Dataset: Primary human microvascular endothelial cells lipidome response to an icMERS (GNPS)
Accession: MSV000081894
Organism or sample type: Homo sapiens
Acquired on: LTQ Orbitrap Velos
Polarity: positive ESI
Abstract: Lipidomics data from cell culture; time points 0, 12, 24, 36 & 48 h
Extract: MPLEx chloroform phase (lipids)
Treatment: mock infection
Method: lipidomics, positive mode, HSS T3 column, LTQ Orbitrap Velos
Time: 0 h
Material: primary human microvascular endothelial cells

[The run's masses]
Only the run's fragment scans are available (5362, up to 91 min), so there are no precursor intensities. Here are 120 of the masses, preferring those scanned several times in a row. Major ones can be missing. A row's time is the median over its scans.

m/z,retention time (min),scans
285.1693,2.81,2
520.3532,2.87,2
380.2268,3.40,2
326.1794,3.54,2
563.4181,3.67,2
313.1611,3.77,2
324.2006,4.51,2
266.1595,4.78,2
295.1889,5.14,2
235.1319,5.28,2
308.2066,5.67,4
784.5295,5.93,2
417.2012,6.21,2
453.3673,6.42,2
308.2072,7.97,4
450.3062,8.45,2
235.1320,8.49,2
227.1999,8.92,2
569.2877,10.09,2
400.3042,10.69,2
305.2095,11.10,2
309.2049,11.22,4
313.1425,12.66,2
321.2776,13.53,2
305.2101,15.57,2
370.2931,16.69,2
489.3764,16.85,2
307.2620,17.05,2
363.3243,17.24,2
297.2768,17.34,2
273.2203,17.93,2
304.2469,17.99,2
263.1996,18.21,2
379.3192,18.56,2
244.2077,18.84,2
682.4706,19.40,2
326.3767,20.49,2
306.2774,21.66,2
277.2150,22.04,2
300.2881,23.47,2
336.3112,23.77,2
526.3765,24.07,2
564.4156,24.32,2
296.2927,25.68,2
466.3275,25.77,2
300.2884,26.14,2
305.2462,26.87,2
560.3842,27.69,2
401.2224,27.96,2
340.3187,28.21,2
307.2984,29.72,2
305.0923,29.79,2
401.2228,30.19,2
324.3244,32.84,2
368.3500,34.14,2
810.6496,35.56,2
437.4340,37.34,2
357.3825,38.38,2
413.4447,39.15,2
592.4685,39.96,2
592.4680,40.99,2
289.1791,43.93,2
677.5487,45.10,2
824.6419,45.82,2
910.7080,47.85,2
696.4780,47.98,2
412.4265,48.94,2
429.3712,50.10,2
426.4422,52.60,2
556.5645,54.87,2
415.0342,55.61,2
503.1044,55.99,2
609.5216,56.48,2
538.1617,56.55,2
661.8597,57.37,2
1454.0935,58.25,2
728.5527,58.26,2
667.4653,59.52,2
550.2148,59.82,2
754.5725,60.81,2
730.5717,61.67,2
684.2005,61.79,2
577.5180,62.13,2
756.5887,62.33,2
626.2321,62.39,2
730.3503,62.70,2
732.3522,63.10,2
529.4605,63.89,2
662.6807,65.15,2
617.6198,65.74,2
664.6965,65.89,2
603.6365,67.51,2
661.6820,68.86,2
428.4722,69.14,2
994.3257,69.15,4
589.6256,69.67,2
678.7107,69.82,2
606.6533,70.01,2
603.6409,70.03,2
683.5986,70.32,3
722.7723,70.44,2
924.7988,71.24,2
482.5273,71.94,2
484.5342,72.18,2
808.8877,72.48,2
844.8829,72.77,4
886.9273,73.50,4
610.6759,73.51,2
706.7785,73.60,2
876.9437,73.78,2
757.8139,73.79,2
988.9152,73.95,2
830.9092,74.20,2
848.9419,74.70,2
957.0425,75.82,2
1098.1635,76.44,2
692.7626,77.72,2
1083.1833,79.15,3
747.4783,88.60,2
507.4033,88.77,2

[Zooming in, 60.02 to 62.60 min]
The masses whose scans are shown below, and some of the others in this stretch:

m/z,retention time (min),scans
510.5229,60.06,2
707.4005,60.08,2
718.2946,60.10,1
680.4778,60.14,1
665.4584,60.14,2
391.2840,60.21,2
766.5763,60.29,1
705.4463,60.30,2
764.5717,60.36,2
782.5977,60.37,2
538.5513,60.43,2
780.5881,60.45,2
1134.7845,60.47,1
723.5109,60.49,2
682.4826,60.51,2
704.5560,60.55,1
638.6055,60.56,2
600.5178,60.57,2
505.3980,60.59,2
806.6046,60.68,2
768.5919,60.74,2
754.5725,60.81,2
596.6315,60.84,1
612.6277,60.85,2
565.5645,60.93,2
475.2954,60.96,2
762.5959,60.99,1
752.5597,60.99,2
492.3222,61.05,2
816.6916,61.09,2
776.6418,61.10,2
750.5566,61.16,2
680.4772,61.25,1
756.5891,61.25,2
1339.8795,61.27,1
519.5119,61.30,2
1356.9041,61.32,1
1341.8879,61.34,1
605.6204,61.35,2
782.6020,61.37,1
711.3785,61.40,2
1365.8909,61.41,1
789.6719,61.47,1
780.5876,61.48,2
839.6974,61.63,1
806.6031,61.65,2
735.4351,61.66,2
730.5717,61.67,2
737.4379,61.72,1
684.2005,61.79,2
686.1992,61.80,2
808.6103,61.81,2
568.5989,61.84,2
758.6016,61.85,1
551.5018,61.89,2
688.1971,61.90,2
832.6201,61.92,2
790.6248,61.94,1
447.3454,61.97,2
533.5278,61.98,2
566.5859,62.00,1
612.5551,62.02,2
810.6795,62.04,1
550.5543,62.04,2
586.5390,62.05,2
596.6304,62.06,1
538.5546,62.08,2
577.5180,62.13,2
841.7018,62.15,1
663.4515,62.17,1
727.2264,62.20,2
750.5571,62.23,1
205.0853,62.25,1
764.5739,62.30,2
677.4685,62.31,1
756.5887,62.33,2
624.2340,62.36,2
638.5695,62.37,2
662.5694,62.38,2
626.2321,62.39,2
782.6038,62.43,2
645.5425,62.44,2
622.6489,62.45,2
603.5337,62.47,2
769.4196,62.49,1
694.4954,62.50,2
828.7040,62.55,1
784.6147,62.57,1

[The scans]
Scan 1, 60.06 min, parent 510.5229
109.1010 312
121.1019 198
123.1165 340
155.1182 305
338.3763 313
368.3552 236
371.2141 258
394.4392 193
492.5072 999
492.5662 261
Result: Tentative composition C33H68NO2+.

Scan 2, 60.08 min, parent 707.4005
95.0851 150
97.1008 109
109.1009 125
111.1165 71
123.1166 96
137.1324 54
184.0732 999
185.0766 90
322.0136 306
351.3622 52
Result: By mass alone: 137.1324 C10H17+, 123.1166 C9H15+, 111.1165 C8H15+, 109.1009 C8H13+, 97.1008 C7H13+, 95.0851 C7H11+. Formula: undetermined. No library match.

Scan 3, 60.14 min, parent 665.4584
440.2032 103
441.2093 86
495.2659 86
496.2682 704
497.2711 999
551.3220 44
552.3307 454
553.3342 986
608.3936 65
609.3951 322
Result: Tentative composition C42H64O4P+. What was isolated is the M+2 isotope of that ion.

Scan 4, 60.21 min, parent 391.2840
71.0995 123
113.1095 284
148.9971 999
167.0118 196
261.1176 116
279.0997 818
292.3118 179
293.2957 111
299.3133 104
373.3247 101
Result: Ion formula C24H39O4+; adduct and structure open. A better scan would help confirm this. Much of the strong signal is not assigned to this ion.

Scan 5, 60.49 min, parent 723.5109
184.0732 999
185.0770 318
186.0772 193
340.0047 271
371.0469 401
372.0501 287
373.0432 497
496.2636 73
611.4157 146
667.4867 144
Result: Formula: undetermined. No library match.

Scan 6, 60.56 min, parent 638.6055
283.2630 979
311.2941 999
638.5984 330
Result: Tentative composition C40H80NO4+. (p = 0.85).
Annotated peaks: 283.2630 C18H35O2+ | 311.2941 C20H39O2+

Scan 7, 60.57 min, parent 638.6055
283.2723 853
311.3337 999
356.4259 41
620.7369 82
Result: Tentative composition C40H80NO4+. A better scan would help confirm this.

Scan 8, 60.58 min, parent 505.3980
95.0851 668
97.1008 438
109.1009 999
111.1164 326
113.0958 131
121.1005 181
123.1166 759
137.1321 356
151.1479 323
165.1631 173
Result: Formula candidates: C30H53N2O4+ 0.76. Top candidate: [M+H]+ of C30H52N2O4. Assuming C30H53N2O4+: assigned product ions: 165.1631 C12H21+, 151.1479 C11H19+, 137.1321 C10H17+, 123.1166 C9H15+, 121.1005 C9H13+, 113.0958 C7H13O+, 111.1164 C8H15+, 109.1009 C8H13+, 97.1008 C7H13+, 95.0851 C7H11+. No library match.

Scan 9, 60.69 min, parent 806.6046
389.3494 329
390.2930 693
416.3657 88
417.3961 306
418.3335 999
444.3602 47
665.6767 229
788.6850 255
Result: Ion formula C47H85NO7P+; adduct and structure open. A better scan would help confirm this. (p = 0.95).
Annotated peaks: 417.3961 C28H51NO+• | 444.3602 C25H51NO3P+

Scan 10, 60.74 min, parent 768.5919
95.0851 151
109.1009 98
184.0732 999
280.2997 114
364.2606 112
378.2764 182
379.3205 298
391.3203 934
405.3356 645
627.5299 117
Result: Tentative composition C44H83NO7P+. (p = 0.83).
Annotated peaks: 95.0851 C7H11+ | 109.1009 C8H13+ | 184.0732 C5H15NO4P+ | 280.2997 C19H38N+ | 379.3205 C24H43O3+ | 391.3203 C25H43O3+ | 405.3356 C26H45O3+ | 627.5299 C41H71O4+

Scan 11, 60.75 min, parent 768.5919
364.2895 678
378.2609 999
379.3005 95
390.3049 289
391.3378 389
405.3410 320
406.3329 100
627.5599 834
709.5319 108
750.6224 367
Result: Tentative composition C44H83NO7P+. A better scan would help confirm this.

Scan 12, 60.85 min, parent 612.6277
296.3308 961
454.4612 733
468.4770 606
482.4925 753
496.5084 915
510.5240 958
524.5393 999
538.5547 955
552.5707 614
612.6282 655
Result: Formula candidates: C39H82NO3+ 0.87. Top candidate: [M+H]+ of C39H81NO3. Assuming C39H82NO3+: fragments: 552.5707 C36H74NO2+, 538.5547 C35H72NO2+, 524.5393 C34H70NO2+, 510.5240 C33H68NO2+, 496.5084 C32H66NO2+, 482.4925 C31H64NO2+, 468.4770 C30H62NO2+, 454.4612 C29H60NO2+, 296.3308 C20H42N+. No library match.

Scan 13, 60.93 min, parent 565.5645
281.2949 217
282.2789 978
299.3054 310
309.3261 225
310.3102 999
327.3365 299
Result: Likely N-[2-(hexadecanoylamino)ethyl]octadecanamide, CCCCCCCCCCCCCCCCCC(=O)NCCNC(=O)CCCCCCCCCCCCCCC or a close isomer (C36H72N2O2, [M+H]+). (p = 0.73).
Annotated peaks: 281.2949 C18H37N2+ | 282.2789 C18H36NO+ | 299.3054 C18H39N2O+ | 309.3261 C20H41N2+ | 310.3102 C20H40NO+ | 327.3365 C20H43N2O+

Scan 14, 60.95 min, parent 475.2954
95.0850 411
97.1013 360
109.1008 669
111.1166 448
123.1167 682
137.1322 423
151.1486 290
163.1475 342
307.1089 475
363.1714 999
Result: Formula candidates: C28H44O4P+ 0.71. Top candidate: [M+H]+ of C28H43O4P. Assuming C28H44O4P+: assigned ions: 363.1714 C20H28O4P+, 307.1089 C16H20O4P+, 163.1475 C12H19+, 151.1486 C11H19+, 137.1322 C10H17+, 123.1167 C9H15+, 111.1166 C8H15+, 109.1008 C8H13+, 97.1013 C7H13+, 95.0850 C7H11+. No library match.

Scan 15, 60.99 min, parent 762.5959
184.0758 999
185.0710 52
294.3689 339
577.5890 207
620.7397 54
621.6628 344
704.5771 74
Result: Ion C42H85NO8P+, likely [M+H]+ of C42H84NO8P; structure open. (p = 0.94).
Annotated peaks: 184.0758 C12H10NO+ | 577.5890 C39H77O2+

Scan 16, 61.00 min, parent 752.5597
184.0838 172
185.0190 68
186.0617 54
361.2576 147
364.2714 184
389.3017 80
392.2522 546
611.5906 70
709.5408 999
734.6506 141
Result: Tentative composition C43H79NO7P+. A better scan would help confirm this. (p = 0.66).
Annotated peaks: 709.5408 C41H76NO6P+•

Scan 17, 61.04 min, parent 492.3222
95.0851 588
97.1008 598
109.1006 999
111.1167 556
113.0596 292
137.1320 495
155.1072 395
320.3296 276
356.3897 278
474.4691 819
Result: By mass alone: 155.1072 C9H15O2+, 137.1320 C10H17+, 113.0596 C6H9O2+, 111.1167 C8H15+, 109.1006 C8H13+, 97.1008 C7H13+, 95.0851 C7H11+. Formula: undetermined. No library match.

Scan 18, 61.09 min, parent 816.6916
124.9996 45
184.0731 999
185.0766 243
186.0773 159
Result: Tentatively the lipid SM 41:2;O2 (C46H91N2O6P, [M+NH4]+). A better scan would help confirm this. (p = 0.67).
Annotated peaks: 124.9996 C2H6O4P+ | 184.0731 C5H15NO4P+ | 186.0773 C11H10N2O+•

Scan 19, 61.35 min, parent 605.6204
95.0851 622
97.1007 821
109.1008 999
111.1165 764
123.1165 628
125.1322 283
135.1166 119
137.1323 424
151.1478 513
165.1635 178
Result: Ion C41H81O2+, likely [M+H]+ of C41H80O2; structure open. (p = 0.77).
Annotated peaks: 95.0851 C7H11+ | 97.1007 C7H13+ | 109.1008 C8H13+ | 111.1165 C8H15+ | 123.1165 C9H15+ | 125.1322 C9H17+ | 135.1166 C10H15+ | 137.1323 C10H17+ | 151.1478 C11H19+ | 165.1635 C12H21+

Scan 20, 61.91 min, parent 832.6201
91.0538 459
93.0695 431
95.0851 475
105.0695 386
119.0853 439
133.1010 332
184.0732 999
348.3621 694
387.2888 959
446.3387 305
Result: Ion formula C49H87NO7P+; adduct and structure open. (p = 0.97). Class: Glycerophospholipids.
Annotated peaks: 91.0538 C7H7+ | 93.0695 C7H9+ | 95.0851 C7H11+ | 105.0695 C8H9+ | 119.0853 C9H11+ | 133.1010 C10H13+ | 184.0732 C5H15NO4P+ | 348.3621 C24H46N+ | 387.2888 C25H39O3+

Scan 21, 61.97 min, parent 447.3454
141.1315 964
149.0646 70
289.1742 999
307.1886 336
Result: Tentative composition C28H47O4+. Much of the strong signal is not assigned to this ion.

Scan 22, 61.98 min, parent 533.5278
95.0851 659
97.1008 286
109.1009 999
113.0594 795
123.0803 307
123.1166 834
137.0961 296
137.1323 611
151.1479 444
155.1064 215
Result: Ion formula C36H69O2+; adduct and structure open. (p = 0.93).
Annotated peaks: 95.0851 C7H11+ | 97.1008 C7H13+ | 109.1009 C8H13+ | 113.0594 C6H9O2+ | 123.0803 C8H11O+ | 123.1166 C9H15+ | 137.0961 C9H13O+ | 137.1323 C10H17+ | 151.1479 C11H19+ | 155.1064 C9H15O2+

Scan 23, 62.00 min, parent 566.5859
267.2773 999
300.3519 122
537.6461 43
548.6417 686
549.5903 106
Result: Tentative composition C37H76NO2+. A better scan would help confirm this. Much of the strong signal is not assigned to this ion.

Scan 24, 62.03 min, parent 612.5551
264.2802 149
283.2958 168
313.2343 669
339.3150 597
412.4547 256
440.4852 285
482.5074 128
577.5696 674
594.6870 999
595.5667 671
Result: Tentative composition C37H74NO5+.

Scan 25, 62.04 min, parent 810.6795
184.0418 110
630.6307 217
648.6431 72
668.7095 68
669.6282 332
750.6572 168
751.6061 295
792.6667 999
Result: Tentatively the lipid HexCer 42:2;O2 (C48H91NO8, [M+H]+). (p = 0.51).
Annotated peaks: 648.6431 C46H82N+ | 750.6572 C46H88NO6+ | 751.6061 C45H83O8+ | 792.6667 C48H90NO7+

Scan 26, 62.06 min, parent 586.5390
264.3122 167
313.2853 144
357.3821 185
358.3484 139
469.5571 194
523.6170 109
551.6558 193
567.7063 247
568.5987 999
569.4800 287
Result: Tentative composition C35H72NO5+. A better scan would help confirm this. Much of the strong signal is not assigned to this ion.

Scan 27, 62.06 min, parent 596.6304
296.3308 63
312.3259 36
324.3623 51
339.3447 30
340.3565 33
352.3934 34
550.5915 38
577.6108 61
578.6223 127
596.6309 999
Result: Ion C39H82NO2+, likely [M+H]+ of C39H81NO2; structure open. (p = 0.80).
Annotated peaks: 296.3308 C20H42N+ | 312.3259 C20H42NO+ | 324.3623 C22H46N+ | 340.3565 C22H46NO+ | 352.3934 C24H50N+ | 550.5915 C37H76NO+ | 578.6223 C39H80NO+ | 596.6309 C39H82NO2+ precursor

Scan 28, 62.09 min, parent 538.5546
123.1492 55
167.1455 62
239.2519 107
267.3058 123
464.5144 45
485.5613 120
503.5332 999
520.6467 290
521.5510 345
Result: Ion formula C35H72NO2+; adduct and structure open. A better scan would help confirm this.

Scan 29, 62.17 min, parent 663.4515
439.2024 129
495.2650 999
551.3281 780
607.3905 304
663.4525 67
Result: Likely Tris(2,4-di-tert-butylphenyl)phosphate, CC(C)(C)c1ccc(OP(=O)(Oc2ccc(C(C)(C)C)cc2C(C)(C)C)Oc2ccc(C(C)(C)C)cc2C(C)(C)C)c(C(C)(C)C)c1 or a close isomer (C42H63O4P, [M+H]+). (p = 0.75).
Possible structures for C42H63O4P [M+H]+ (probability): Tris(2,4-di-tert-butylphenyl)phosphate, CC(C)(C)c1ccc(OP(=O)(Oc2ccc(C(C)(C)C)cc2C(C)(C)C)Oc2ccc(C(C)(C)C)cc2C(C)(C)C)c(C(C)(C)C)c1 40% | tris(3,5-ditert-butylphenyl) phosphate, CC(C)(C)c1cc(OP(=O)(Oc2cc(C(C)(C)C)cc(C(C)(C)C)c2)Oc2cc(C(C)(C)C)cc(C(C)(C)C)c2)cc(C(C)(C)C)c1 4% | none of these 56%
Annotated peaks: 439.2024 C26H32O4P+ | 495.2650 C30H40O4P+ | 551.3281 C34H48O4P+ | 607.3905 C38H56O4P+ | 663.4525 C42H64O4P+ precursor

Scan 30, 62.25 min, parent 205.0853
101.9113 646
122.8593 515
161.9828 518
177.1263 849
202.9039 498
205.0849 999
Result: Tentative composition C12H13O3+.

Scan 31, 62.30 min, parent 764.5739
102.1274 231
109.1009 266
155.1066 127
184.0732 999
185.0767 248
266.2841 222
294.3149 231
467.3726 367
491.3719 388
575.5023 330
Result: By mass alone: 155.1066 C9H15O2+, 109.1009 C8H13+, 102.1274 C6H16N+. Formula: undetermined. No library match.

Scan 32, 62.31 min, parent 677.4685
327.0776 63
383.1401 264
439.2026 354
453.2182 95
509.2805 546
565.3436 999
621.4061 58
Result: Tentative composition C43H66O4P+. (p = 0.52).
Annotated peaks: 327.0776 C18H16O4P+ | 383.1401 C22H24O4P+ | 439.2026 C26H32O4P+ | 453.2182 C27H34O4P+ | 509.2805 C31H42O4P+ | 565.3436 C35H50O4P+ | 621.4061 C39H58O4P+

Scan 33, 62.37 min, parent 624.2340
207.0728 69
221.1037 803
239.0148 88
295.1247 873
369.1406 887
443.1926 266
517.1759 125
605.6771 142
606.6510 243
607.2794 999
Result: Likely siloxane background ion. A better scan would help confirm this. (p = 0.93)

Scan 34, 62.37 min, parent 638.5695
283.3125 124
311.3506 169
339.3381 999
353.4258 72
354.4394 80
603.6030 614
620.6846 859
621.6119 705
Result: Tentative composition C39H76NO5+. A better scan would help confirm this. Much of the strong signal is not assigned to this ion.

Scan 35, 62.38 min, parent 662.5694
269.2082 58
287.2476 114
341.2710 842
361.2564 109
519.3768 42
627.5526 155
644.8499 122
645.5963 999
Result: Ion formula C41H76NO5+; adduct and structure open. A better scan would help confirm this. Much of the strong signal is not assigned to this ion.

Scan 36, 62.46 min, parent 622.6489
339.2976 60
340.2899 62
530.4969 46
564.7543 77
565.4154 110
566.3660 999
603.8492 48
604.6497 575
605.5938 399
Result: Tentative composition C41H84NO2+. A better scan would help confirm this. Much of the strong signal is not assigned to this ion.

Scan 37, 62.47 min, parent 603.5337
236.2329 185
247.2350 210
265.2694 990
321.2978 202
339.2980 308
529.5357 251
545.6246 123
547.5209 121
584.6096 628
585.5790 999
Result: Tentative composition C39H71O4+. Much of the strong signal is not assigned to this ion.

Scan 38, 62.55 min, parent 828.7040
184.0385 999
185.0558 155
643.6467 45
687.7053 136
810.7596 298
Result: Tentative composition C52H94NO6+. (p = 0.68).
Annotated peaks: 184.0385 C11H6NO2+

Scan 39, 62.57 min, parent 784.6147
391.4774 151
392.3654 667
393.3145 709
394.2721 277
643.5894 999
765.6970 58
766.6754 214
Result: Tentatively the lipid PE O-40:3 (C45H86NO7P, [M+H]+). A better scan would help confirm this. (p = 0.66).
Annotated peaks: 393.3145 C28H41O+

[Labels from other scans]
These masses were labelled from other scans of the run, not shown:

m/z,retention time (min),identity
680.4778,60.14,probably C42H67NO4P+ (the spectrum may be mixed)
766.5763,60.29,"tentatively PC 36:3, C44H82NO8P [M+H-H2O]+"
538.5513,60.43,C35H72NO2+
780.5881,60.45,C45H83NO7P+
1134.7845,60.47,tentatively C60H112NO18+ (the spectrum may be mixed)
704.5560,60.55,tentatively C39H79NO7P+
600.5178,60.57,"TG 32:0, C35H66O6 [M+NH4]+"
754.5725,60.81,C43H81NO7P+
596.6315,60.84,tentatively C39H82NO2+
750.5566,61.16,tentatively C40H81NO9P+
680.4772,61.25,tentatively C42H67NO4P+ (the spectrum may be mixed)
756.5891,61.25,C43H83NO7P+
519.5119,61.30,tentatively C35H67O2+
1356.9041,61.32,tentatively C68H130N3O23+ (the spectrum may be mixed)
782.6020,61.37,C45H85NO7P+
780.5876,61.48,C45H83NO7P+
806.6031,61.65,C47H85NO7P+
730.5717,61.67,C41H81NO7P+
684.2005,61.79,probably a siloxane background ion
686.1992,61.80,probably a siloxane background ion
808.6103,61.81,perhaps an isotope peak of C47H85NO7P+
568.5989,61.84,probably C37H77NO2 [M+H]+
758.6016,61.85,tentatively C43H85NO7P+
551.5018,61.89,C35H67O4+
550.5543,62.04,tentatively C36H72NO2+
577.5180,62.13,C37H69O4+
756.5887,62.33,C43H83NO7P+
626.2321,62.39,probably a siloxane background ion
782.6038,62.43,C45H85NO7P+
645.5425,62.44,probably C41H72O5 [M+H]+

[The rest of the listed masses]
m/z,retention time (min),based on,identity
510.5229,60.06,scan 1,tentatively C33H68NO2+
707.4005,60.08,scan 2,unknown
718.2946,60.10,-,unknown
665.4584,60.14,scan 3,perhaps an isotope peak of C42H64O4P+
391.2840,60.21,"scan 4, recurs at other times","probably C24H39O4+ (the spectrum may be mixed) (perhaps background, or a peak's tail)"
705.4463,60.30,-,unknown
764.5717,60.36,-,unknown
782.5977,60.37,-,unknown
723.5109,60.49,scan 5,unknown
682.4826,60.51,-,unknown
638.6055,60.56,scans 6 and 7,tentatively C40H80NO4+
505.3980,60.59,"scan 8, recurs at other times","unknown (perhaps background, or a peak's tail)"
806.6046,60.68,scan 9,probably C47H85NO7P+
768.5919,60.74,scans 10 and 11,tentatively C44H83NO7P+
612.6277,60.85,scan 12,unknown
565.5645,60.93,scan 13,"likely N-[2-(hexadecanoylamino)ethyl]octadecanamide or an isomer, C36H72N2O2 [M+H]+, usually a lab contaminant"
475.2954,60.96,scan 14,unknown
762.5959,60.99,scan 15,probably C42H84NO8P [M+H]+
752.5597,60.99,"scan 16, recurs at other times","tentatively C43H79NO7P+ (perhaps background, or a peak's tail)"
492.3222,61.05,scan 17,unknown
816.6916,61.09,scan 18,"tentatively SM 41:2;O2, C46H91N2O6P [M+NH4]+"
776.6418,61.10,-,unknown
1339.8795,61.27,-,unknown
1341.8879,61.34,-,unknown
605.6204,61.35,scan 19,probably C41H80O2 [M+H]+
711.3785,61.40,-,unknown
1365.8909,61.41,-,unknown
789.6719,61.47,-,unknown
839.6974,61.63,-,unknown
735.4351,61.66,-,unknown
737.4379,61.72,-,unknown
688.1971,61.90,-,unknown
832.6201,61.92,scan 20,C49H87NO7P+
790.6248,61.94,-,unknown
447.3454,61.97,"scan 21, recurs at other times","tentatively C28H47O4+ (the spectrum may be mixed) (perhaps background, or a peak's tail)"
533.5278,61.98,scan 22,C36H69O2+
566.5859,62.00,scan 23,tentatively C37H76NO2+ (the spectrum may be mixed)
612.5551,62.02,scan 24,tentatively C37H74NO5+
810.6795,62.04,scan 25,"tentatively HexCer 42:2;O2, C48H91NO8 [M+H]+"
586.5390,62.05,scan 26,tentatively C35H72NO5+ (the spectrum may be mixed)
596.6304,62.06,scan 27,probably C39H81NO2 [M+H]+
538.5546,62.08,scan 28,probably C35H72NO2+
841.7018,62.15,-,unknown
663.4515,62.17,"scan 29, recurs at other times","likely Tris(2,4-di-tert-butylphenyl)phosphate or an isomer, C42H63O4P [M+H]+, usually a lab contaminant (perhaps background, or a peak's tail)"
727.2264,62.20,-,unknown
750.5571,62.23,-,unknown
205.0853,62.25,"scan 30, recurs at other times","tentatively C12H13O3+ (perhaps background, or a peak's tail)"
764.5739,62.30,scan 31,unknown
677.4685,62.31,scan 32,tentatively C43H66O4P+
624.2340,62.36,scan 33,probably a siloxane background ion
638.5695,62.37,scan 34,tentatively C39H76NO5+ (the spectrum may be mixed)
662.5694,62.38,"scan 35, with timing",probably [M+NH4]+ of the molecule that gives 645.5425 (C41H72O5)
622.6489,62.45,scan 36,tentatively C41H84NO2+ (the spectrum may be mixed)
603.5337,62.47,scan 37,tentatively C39H71O4+ (the spectrum may be mixed)
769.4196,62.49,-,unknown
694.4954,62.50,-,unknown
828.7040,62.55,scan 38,tentatively C52H94NO6+
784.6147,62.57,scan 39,"tentatively PE O-40:3, C45H86NO7P [M+H]+"

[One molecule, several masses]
- At 62.44 min, 2 masses probably come from one molecule, C41H72O5: 645.5425 [M+H]+ and 662.5694 [M+NH4]+.